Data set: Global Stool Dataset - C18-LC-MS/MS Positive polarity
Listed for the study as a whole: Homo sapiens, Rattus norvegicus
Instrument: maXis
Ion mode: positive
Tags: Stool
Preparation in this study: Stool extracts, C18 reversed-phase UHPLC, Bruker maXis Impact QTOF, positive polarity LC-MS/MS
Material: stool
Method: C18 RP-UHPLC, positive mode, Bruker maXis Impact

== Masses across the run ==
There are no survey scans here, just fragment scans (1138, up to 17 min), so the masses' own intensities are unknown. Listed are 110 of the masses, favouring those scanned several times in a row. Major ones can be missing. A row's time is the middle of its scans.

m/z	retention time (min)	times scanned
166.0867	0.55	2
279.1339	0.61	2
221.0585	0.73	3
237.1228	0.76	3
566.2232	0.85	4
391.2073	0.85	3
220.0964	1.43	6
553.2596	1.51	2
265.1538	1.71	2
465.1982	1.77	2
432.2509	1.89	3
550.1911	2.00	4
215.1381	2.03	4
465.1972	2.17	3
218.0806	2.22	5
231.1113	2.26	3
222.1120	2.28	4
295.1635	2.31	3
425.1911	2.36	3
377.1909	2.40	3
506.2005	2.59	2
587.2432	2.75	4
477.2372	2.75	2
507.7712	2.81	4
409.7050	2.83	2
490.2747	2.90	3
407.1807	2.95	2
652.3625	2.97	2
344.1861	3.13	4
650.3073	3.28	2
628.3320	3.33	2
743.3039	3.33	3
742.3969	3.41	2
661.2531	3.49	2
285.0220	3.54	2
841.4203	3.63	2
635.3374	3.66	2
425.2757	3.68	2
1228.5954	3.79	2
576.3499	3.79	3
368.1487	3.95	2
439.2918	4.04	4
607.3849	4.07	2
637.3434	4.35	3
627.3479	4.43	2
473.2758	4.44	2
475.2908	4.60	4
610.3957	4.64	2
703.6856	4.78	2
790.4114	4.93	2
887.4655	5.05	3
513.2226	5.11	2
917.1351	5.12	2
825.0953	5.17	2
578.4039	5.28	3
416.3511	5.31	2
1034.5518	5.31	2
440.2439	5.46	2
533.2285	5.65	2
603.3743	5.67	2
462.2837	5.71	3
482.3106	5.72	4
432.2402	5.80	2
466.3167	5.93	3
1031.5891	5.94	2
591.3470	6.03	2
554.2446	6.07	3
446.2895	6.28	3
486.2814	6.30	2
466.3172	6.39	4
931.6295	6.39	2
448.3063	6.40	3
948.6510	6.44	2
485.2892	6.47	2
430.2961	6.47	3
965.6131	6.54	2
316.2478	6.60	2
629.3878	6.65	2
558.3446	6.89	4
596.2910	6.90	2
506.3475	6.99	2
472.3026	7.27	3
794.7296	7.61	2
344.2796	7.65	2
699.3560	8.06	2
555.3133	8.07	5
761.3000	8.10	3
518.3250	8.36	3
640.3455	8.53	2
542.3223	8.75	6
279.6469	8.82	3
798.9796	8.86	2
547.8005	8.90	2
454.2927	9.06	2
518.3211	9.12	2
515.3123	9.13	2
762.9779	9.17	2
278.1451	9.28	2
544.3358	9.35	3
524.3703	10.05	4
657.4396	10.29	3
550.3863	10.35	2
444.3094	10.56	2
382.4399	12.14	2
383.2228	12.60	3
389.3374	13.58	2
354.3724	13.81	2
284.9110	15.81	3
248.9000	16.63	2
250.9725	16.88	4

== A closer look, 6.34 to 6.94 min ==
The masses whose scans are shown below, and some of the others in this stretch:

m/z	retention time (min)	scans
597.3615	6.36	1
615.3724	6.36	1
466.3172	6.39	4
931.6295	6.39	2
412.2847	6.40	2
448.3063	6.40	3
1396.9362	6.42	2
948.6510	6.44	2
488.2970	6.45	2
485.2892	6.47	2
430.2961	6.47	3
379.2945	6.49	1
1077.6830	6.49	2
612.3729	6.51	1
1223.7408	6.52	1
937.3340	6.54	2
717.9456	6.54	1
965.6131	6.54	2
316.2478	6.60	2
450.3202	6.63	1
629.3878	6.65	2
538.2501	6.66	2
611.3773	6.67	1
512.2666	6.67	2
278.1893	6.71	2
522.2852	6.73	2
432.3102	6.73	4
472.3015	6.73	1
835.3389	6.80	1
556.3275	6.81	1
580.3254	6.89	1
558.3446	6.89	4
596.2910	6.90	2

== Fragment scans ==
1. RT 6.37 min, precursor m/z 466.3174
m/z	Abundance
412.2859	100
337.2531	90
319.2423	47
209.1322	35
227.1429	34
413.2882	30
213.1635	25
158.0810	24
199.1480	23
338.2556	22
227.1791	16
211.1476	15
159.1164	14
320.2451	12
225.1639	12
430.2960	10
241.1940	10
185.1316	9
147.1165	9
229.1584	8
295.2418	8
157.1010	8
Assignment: Neutral formula C26H43NO6 ([M+H]+); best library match glycocholic acid, SMILES CC(CCC(=O)NCC(=O)O)C1CCC2C3C(O)CC4CC(O)CCC4(C)C3CC(O)C12C. Class: Lipids and lipid-like molecules > Steroids and steroid derivatives.
Peaks:
  147.1165 C11H15+
  157.1010 C12H13+
  158.0810 C7H12NO3+ (piece *C(C)CCC(=O)NCC(=O)O)
  159.1164 C12H15+
  185.1316 C14H17+
  199.1480 C15H19+
  209.1322 C16H17+
  211.1476 C16H19+
  213.1635 C16H21+
  225.1639 C17H21+
  227.1429 C16H19O+
  227.1791 C17H23+
  229.1584 C16H21O+
  241.1940 C18H25+
  319.2423 C24H31+
  337.2531 C24H33O+
  412.2859 C26H38NO3+ (3 H2O lost)

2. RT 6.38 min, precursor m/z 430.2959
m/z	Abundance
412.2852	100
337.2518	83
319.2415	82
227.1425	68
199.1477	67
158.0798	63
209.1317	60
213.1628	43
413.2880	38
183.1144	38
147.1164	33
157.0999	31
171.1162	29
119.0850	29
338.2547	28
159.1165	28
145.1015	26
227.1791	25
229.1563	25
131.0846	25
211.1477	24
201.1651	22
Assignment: The ion is C26H40NO4+. Estimated probability 1.00. Likely class: Steroids and steroid derivatives.
Peaks:
  119.0850 C9H11+
  131.0846 C10H11+
  145.1015 C11H13+
  147.1164 C11H15+
  157.0999 C12H13+
  158.0798 C7H12NO3+
  159.1165 C12H15+
  171.1162 C13H15+
  199.1477 C15H19+
  209.1317 C16H17+
  211.1477 C16H19+
  213.1628 C16H21+
  227.1425 C16H19O+
  227.1791 C17H23+
  319.2415 C24H31+
  337.2518 C24H33O+ (C2H7NO3 lost)
  412.2852 C26H38NO3+ (H2O lost)

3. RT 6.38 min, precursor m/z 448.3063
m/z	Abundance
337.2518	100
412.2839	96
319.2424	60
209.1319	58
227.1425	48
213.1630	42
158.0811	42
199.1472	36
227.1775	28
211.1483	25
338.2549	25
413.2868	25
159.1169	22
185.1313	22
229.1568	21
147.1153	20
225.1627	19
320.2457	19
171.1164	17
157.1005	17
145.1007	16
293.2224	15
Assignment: Appears at about the same time as scan 1, and the two masses fit one molecule, C26H43NO6, as [M+H]+ there and [M+H-H2O]+ here. That would make the ion C26H42NO5+.
Peaks:
  145.1007 C11H13+
  147.1153 C11H15+
  157.1005 C12H13+
  158.0811 C7H12NO3+
  159.1169 C12H15+
  171.1164 C13H15+
  185.1313 C14H17+
  199.1472 C15H19+
  209.1319 C16H17+
  211.1483 C16H19+
  213.1630 C16H21+
  225.1627 C17H21+
  227.1425 C16H19O+
  227.1775 C17H23+
  229.1568 C16H21O+
  319.2424 C24H31+
  337.2518 C24H33O+
  412.2839 C26H38NO3+ (2 H2O lost)

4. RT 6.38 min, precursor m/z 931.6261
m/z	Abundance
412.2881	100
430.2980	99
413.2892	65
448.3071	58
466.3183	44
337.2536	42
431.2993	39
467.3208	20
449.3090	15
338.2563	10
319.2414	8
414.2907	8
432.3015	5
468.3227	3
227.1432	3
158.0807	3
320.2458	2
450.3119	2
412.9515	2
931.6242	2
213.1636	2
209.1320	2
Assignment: Elutes with scan 1, and together they fit one molecule, C26H43NO6, as [M+H]+ there and [2M+H]+ here. So this ion is probably C52H87N2O12+.
Peaks:
  319.2414 C24H31+
  337.2536 C24H33O+
  412.2881 C19H42NO8+
  413.2892 C23H41O6+
  430.2980 C29H38N2O+•
  931.6242 precursor

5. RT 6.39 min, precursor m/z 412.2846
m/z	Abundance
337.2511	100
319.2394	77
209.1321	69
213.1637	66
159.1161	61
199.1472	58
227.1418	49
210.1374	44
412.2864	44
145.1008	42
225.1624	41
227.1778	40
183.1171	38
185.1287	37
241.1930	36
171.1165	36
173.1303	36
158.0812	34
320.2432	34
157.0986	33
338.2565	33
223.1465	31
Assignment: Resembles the [M+H-2H2O]+ spectrum of glycocholic acid (CC(CCC(=O)NCC(=O)O)C1CCC2C3C(O)CC4CC(O)CCC4(C)C3CC(O)C12C, m/z 430.2952); the precursor differs by -H2O. 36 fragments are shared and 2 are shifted. Ion formula C26H38NO3+. The formula is firmer than the structure.
Peaks:
  145.1008 C11H13+
  158.0812 C7H12NO3+
  159.1161 C12H15+
  171.1165 C13H15+
  183.1171 C14H15+
  199.1472 C15H19+
  209.1321 C16H17+
  213.1637 C16H21+
  223.1465 C17H19+
  225.1624 C17H21+
  227.1418 C16H19O+
  227.1778 C17H23+
  241.1930 C18H25+
  319.2394 C24H31+ (C2H7NO3 lost)
  337.2511 C24H33O+ (C2H5NO2 lost)
  412.2864 precursor

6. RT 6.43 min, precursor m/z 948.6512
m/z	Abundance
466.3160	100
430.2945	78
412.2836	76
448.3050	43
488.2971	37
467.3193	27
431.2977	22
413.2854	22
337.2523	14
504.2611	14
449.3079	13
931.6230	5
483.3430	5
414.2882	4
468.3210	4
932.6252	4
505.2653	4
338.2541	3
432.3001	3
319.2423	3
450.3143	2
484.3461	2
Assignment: Appears at about the same time as scan 1, and the two masses fit one molecule, C26H43NO6, as [M+H]+ there and [2M+NH4]+ here. Likely glycocholic acid, CC(CCC(=O)NCC(=O)O)C1CCC2C3C(O)CC4CC(O)CCC4(C)C3CC(O)C12C (C26H43NO6, [2M+NH4]+). Estimated probability 0.78. Likely class: Steroids and steroid derivatives. Another ion of the same compound would help confirm this.
Peaks:
  337.2523 C24H33O+
  412.2836 C26H38NO3+
  430.2945 C26H40NO4+
  448.3050 C26H42NO5+
  466.3160 C26H44NO6+
  931.6230 C52H87N2O12+ (NH3 lost)

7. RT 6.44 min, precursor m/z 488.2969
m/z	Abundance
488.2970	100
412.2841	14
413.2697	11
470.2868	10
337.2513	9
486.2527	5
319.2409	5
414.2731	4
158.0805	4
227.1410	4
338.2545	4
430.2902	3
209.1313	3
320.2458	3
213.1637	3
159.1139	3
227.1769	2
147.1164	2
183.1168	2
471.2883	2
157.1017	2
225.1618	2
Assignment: Comes out with scan 1, and the two masses fit one molecule, C26H43NO6, as [M+H]+ there and [M+Na]+ here. So this ion is probably C26H43NNaO6+.
Peaks:
  147.1164 C11H15+
  157.1017 C12H13+
  158.0805 C7H12NO3+
  183.1168 C14H15+
  209.1313 C16H17+
  213.1637 C16H21+
  413.2697 C26H37O4+
  430.2902 C24H41NNaO4+ (C2H2O2 lost)
  470.2868 C26H41NNaO5+ (H2O lost)
  488.2970 precursor

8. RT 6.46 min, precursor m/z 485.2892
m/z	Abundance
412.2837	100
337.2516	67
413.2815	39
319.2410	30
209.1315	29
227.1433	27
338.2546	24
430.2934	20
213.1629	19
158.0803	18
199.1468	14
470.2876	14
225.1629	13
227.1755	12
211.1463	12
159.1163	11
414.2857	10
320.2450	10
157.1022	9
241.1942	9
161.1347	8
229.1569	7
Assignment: Tentative composition C27H42NaO6+. Another ion of the same compound would help confirm this. Estimated probability 0.76.
Peaks:
  159.1163 C12H15+
  209.1315 C16H17+
  213.1629 C16H21+
  225.1629 C17H21+
  227.1433 C16H19O+
  241.1942 C18H25+
  412.2837 C23H40O6+•

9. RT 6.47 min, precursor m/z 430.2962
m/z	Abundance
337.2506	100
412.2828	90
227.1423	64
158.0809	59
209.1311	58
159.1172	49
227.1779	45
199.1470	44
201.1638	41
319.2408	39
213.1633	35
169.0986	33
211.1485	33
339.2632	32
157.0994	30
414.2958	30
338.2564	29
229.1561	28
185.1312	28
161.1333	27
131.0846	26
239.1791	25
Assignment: The ion is C26H40NO4+. Estimated probability 1.00. Likely class: Steroids and steroid derivatives.
Peaks:
  131.0846 C10H11+
  158.0809 C7H12NO3+
  159.1172 C12H15+
  161.1333 C12H17+
  185.1312 C14H17+
  199.1470 C15H19+
  201.1638 C15H21+
  209.1311 C16H17+
  211.1485 C16H19+
  213.1633 C16H21+
  227.1423 C16H19O+
  227.1779 C17H23+
  239.1791 C18H23+
  319.2408 C24H31+
  337.2506 C24H33O+ (C2H7NO3 lost)
  412.2828 C26H38NO3+ (H2O lost)

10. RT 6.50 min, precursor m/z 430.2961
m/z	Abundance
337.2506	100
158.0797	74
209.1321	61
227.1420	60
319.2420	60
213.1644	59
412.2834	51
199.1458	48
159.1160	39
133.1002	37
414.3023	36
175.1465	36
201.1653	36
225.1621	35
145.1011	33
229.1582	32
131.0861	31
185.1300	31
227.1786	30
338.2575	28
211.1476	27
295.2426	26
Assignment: The ion is C26H40NO4+. Estimated probability 1.00. Likely class: Steroids and steroid derivatives.
Peaks:
  131.0861 C10H11+
  133.1002 C10H13+
  145.1011 C11H13+
  158.0797 C7H12NO3+
  159.1160 C12H15+
  175.1465 C13H19+
  209.1321 C16H17+
  211.1476 C16H19+
  213.1644 C16H21+
  225.1621 C17H21+
  227.1420 C16H19O+
  227.1786 C17H23+
  229.1582 C16H21O+
  295.2426 C22H31+
  319.2420 C24H31+
  337.2506 C24H33O+ (C2H7NO3 lost)
  338.2575 C24H34O+•
  412.2834 C26H38NO3+ (H2O lost)

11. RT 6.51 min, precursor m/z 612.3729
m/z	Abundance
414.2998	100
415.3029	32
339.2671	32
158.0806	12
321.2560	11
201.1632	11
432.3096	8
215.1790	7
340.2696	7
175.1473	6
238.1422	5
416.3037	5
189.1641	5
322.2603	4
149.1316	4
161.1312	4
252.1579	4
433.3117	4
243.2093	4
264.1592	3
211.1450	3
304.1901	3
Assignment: Likely formula C32H53NO10 ([M+H]+, ion C32H54NO10+). Estimated probability 0.95. Likely class: Steroids and steroid derivatives.
Candidates for C32H53NO10 [M+H]+, with the chance of each:
  0.11 CC(CCC(=O)NCC(=O)O)C1CCC2C3C(O)CC4CC(OC5OC(CO)C(O)C(O)C5O)CCC4(C)C3CCC12C (in silico)
  0.06 CC(CCC(=O)NCC(=O)O)C1CCC2C3CCC4CC(OC5OC(CO)C(O)C(O)C5O)CCC4(C)C3CC(O)C12C
  0.83 something else
Peaks:
  149.1316 C11H17+
  158.0806 C7H12NO3+
  161.1312 C12H17+
  175.1473 C13H19+
  189.1641 C14H21+
  201.1632 C15H21+
  215.1790 C16H23+
  238.1422 C13H20NO3+
  252.1579 C14H22NO3+
  321.2560 C24H33+
  339.2671 C24H35O+
  414.2998 C26H40NO3+
  432.3096 C26H42NO4+

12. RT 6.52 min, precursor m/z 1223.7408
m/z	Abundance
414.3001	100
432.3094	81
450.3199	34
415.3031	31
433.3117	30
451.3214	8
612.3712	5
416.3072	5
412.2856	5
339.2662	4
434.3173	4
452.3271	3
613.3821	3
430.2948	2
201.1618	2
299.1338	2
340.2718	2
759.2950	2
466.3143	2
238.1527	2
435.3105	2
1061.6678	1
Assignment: Comes out with scan 11, and the two masses fit one molecule, C32H53NO10, as [M+H]+ there and [2M+H]+ here. That would make the ion C64H107N2O20+.
Peaks:
  339.2662 C24H35O+
  412.2856 C26H38NO3+
  414.3001 C26H40NO3+
  432.3094 C26H42NO4+
  450.3199 C26H44NO5+

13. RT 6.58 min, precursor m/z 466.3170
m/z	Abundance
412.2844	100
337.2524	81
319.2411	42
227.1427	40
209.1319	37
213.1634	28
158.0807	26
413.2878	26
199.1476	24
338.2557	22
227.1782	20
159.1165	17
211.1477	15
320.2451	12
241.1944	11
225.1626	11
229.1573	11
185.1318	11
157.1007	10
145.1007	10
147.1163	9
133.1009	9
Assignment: Neutral formula C26H43NO6 ([M+H]+); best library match glycocholic acid, SMILES CC(CCC(=O)NCC(=O)O)C1CCC2C3C(O)CC4CC(O)CCC4(C)C3CC(O)C12C. A positional isomer or stereoisomer could give the same spectrum. Class: Lipids and lipid-like molecules > Steroids and steroid derivatives.
Peaks:
  133.1009 C10H13+
  145.1007 C11H13+
  147.1163 C11H15+
  157.1007 C12H13+
  158.0807 C7H12NO3+ (piece *C(C)CCC(=O)NCC(=O)O)
  159.1165 C12H15+
  185.1318 C14H17+
  199.1476 C15H19+
  209.1319 C16H17+
  211.1477 C16H19+
  213.1634 C16H21+
  225.1626 C17H21+
  227.1427 C16H19O+
  227.1782 C17H23+
  229.1573 C16H21O+
  241.1944 C18H25+
  319.2411 C24H31+
  337.2524 C24H33O+
  412.2844 C26H38NO3+ (3 H2O lost)

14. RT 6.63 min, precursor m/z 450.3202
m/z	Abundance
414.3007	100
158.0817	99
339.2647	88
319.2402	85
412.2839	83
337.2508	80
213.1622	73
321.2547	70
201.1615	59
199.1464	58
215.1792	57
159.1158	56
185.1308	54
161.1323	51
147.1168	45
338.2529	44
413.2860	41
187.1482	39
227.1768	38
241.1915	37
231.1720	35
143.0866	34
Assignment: Likely formula C26H43NO5 ([M+H]+, ion C26H44NO5+). Estimated probability 1.00. Likely class: Steroids and steroid derivatives.
Candidates for C26H43NO5 [M+H]+, with the chance of each:
  0.28 glycodeoxycholic acid, CC(CCC(=O)NCC(=O)O)C1CCC2C3CCC4CC(O)CCC4(C)C3CC(O)C12C
  0.11 Glycoursodeoxycholic acid, CC(CCC(=O)NCC(=O)O)C1CCC2C3C(O)CC4CC(O)CCC4(C)C3CCC12C
  0.04 Glycohyodeoxycholic acid, CC(CCC(=O)NCC(=O)O)C1CCC2C3CC(O)C4CC(O)CCC4(C)C3CCC12C
  0.57 something else
Peaks:
  147.1168 C11H15+
  158.0817 C7H12NO3+
  159.1158 C12H15+
  161.1323 C12H17+
  185.1308 C14H17+
  187.1482 C14H19+
  199.1464 C15H19+
  213.1622 C16H21+
  215.1792 C16H23+
  319.2402 C24H31+
  321.2547 C24H33+
  337.2508 C24H33O+
  414.3007 C26H40NO3+ (2 H2O lost)

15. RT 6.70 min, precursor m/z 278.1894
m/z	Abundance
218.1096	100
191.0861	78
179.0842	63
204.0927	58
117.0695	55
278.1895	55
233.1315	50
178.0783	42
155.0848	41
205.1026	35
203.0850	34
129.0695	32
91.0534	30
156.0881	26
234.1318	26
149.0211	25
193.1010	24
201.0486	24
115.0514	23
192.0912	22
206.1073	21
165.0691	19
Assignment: The ion is C20H24N+. Estimated probability 1.00. Likely class: Dibenzocycloheptenes.
Peaks:
  91.0534 C7H7+
  117.0695 C9H9+
  129.0695 C10H9+
  155.0848 C12H11+
  165.0691 C13H9+
  178.0783 C14H10+•
  179.0842 C14H11+ (C6H13N lost)
  191.0861 C15H11+ (C5H13N lost)
  193.1010 C15H13+ (C5H11N lost)
  204.0927 C16H12+•
  206.1073 C16H14+•
  218.1096 C17H14+•
  233.1315 C18H17+ (C2H7N lost)
  278.1895 precursor

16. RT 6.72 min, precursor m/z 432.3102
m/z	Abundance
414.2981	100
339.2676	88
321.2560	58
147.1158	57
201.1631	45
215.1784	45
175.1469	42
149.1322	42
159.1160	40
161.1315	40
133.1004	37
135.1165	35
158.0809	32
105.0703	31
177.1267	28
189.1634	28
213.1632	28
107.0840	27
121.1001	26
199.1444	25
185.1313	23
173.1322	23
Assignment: The ion is C26H42NO4+. Estimated probability 1.00. Likely class: Steroids and steroid derivatives.
Peaks:
  105.0703 C8H9+
  121.1001 C9H13+
  133.1004 C10H13+
  135.1165 C10H15+
  147.1158 C11H15+
  149.1322 C11H17+
  158.0809 C7H12NO3+
  159.1160 C12H15+
  161.1315 C12H17+
  173.1322 C13H17+
  175.1469 C13H19+
  177.1267 C12H17O+
  185.1313 C14H17+
  189.1634 C14H21+
  201.1631 C15H21+
  213.1632 C16H21+
  215.1784 C16H23+
  321.2560 C24H33+
  339.2676 C24H35O+ (C2H7NO3 lost)
  414.2981 C26H40NO3+ (H2O lost)

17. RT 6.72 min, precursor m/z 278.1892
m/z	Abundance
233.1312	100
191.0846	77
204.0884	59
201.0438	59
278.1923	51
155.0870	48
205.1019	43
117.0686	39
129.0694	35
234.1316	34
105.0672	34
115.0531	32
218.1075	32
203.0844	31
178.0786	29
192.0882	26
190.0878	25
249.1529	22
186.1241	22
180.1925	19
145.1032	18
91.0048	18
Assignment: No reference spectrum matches. No formula scored well. Neutral losses: C2H7N to 233.1312. By mass alone: 129.0694 C10H9+.

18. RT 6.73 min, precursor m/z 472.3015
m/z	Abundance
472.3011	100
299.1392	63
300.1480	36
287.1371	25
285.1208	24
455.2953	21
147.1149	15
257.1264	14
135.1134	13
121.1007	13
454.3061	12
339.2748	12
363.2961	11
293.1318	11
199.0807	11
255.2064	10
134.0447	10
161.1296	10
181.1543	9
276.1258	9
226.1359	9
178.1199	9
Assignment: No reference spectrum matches. No formula scored well. By mass alone: 121.1007 C9H13+.

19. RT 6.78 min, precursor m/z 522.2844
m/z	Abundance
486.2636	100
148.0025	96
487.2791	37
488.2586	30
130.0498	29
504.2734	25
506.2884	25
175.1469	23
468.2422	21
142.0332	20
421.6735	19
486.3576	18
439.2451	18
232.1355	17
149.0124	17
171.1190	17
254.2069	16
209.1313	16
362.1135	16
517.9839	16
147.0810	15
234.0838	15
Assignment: Likely formula C26H45NO6S ([M+Na]+, ion C26H45NNaO6S+). Estimated probability 0.70. Likely class: Steroids and steroid derivatives.
Peaks:
  130.0498 C5H8NO3+
  142.0332 C2H8NO6+
  147.0810 C10H11O+
  171.1190 C10H19S+
  175.1469 C13H19+
  209.1313 C16H17+
  232.1355 C11H22NO2S+
  254.2069 C13H29NNaO2+
  504.2734 C26H43NNaO5S+ (H2O lost)

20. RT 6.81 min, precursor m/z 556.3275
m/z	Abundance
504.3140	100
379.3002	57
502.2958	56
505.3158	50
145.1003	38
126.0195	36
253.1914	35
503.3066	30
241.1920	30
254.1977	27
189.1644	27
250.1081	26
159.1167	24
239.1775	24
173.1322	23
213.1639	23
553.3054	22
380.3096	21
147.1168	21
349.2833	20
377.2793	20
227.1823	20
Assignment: Tentative composition C29H50NO7S+. Estimated probability 0.62. Likely class: Steroids and steroid derivatives.
Peaks:
  126.0195 C5H4NO3+
  145.1003 C11H13+
  147.1168 C11H15+
  159.1167 C12H15+
  173.1322 C13H17+
  189.1644 C14H21+
  213.1639 C16H21+
  227.1823 C14H27S+
  239.1775 C18H23+
  250.1081 C13H16NO4+
  502.2958 C29H44NO4S+ (3 H2O lost)
  503.3066 C29H45NO4S+•

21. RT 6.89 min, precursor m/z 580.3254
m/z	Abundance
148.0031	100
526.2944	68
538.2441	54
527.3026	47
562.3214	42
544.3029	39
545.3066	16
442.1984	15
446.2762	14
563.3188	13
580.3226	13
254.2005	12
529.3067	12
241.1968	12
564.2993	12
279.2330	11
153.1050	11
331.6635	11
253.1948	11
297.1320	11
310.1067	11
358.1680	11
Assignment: Likely formula C29H51NO7S ([M+Na]+, ion C29H51NNaO7S+). Estimated probability 0.72. Likely class: Steroids and steroid derivatives.
Candidates for C29H51NO7S [M+Na]+, with the chance of each:
  0.20 CC(CCCC(C)C1CCC2C3C(O)CC4CC(O)CCC4(C)C3CC(O)C12C)C(=O)NCCS(=O)(=O)O
  0.04 CC(CCCC(C)C1CCC2C3C(O)CC4CC(O)CC(O)C4(C)C3CCC12C)C(=O)NCCS(=O)(=O)O
  0.76 something else
Peaks:
  241.1968 C15H29S+
  279.2330 C18H31O2+
  358.1680 C17H28NO5S+
  564.2993 C28H47NNaO7S+ (CH4 lost)
  580.3226 precursor

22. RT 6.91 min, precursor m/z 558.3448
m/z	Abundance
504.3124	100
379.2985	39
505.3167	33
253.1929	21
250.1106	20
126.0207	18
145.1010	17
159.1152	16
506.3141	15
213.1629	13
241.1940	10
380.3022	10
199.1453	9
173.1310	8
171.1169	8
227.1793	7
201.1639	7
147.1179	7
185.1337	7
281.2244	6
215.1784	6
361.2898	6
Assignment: Comes out with scan 21, and together they fit one molecule, C29H51NO7S, as [M+Na]+ there and [M+H]+ here. The ion is then C29H52NO7S+.
Peaks:
  126.0207 C2H8NO3S+
  145.1010 C11H13+
  171.1169 C13H15+
  173.1310 C13H17+
  201.1639 C15H21+
  213.1629 C16H21+
  215.1784 C16H23+
  227.1793 C17H23+
  241.1940 C18H25+
  250.1106 C10H20NO4S+
  253.1929 C19H25+
  281.2244 C21H29+
  379.2985 C27H39O+
  504.3124 C29H46NO4S+ (3 H2O lost)

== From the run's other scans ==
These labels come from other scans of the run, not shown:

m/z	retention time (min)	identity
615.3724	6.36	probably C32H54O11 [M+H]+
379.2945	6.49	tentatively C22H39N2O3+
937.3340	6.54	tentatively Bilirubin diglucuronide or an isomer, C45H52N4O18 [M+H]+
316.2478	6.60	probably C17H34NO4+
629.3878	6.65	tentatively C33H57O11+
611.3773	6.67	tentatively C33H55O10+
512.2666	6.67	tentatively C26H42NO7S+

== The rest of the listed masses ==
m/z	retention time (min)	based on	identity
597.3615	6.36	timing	probably [M+H-H2O]+ of the molecule that gives 615.3724 (C32H54O11)
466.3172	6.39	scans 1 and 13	putatively glycocholic acid, C26H43NO6 [M+H]+
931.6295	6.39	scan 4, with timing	probably [2M+H]+ of the molecule that gives 466.3172 (putatively glycocholic acid)
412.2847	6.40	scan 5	C26H38NO3+
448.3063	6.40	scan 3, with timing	probably [M+H-H2O]+ of the molecule that gives 466.3172 (putatively glycocholic acid)
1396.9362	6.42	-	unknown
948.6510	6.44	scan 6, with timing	probably [2M+NH4]+ of the molecule that gives 466.3172 (putatively glycocholic acid)
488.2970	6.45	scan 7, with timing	probably [M+Na]+ of the molecule that gives 466.3172 (putatively glycocholic acid)
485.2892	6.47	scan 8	tentatively C27H42NaO6+
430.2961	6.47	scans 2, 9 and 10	C26H40NO4+
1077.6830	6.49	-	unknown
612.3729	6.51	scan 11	probably C32H53NO10 [M+H]+
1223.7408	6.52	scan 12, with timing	probably [2M+H]+ of the molecule that gives 612.3729 (C32H53NO10)
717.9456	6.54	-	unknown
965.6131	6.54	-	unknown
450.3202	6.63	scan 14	probably C26H43NO5 [M+H]+
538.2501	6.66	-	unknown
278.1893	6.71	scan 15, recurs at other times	C20H24N+ (perhaps background, or a peak's tail)
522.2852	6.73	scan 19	probably C26H45NO6S [M+Na]+
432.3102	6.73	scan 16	C26H42NO4+
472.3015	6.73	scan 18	unknown
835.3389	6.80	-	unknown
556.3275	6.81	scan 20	tentatively C29H50NO7S+
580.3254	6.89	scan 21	probably C29H51NO7S [M+Na]+
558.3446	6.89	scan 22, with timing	probably [M+H]+ of the molecule that gives 580.3254 (C29H51NO7S)
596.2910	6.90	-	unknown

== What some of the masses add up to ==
- At 6.36 min, 2 masses probably come from one molecule, C32H54O11: 615.3724 [M+H]+ and 597.3615 [M+H-H2O]+.
- At 6.39 min, 5 masses probably come from one molecule, putatively glycocholic acid (C26H43NO6): 466.3172 [M+H]+, 488.2970 [M+Na]+, 448.3063 [M+H-H2O]+, 931.6295 [2M+H]+ and 948.6510 [2M+NH4]+.
- At 6.51 min, 2 masses probably come from one molecule, C32H53NO10: 612.3729 [M+H]+ and 1223.7408 [2M+H]+.
- At 6.89 min, 2 masses probably come from one molecule, C29H51NO7S: 580.3254 [M+Na]+ and 558.3446 [M+H]+.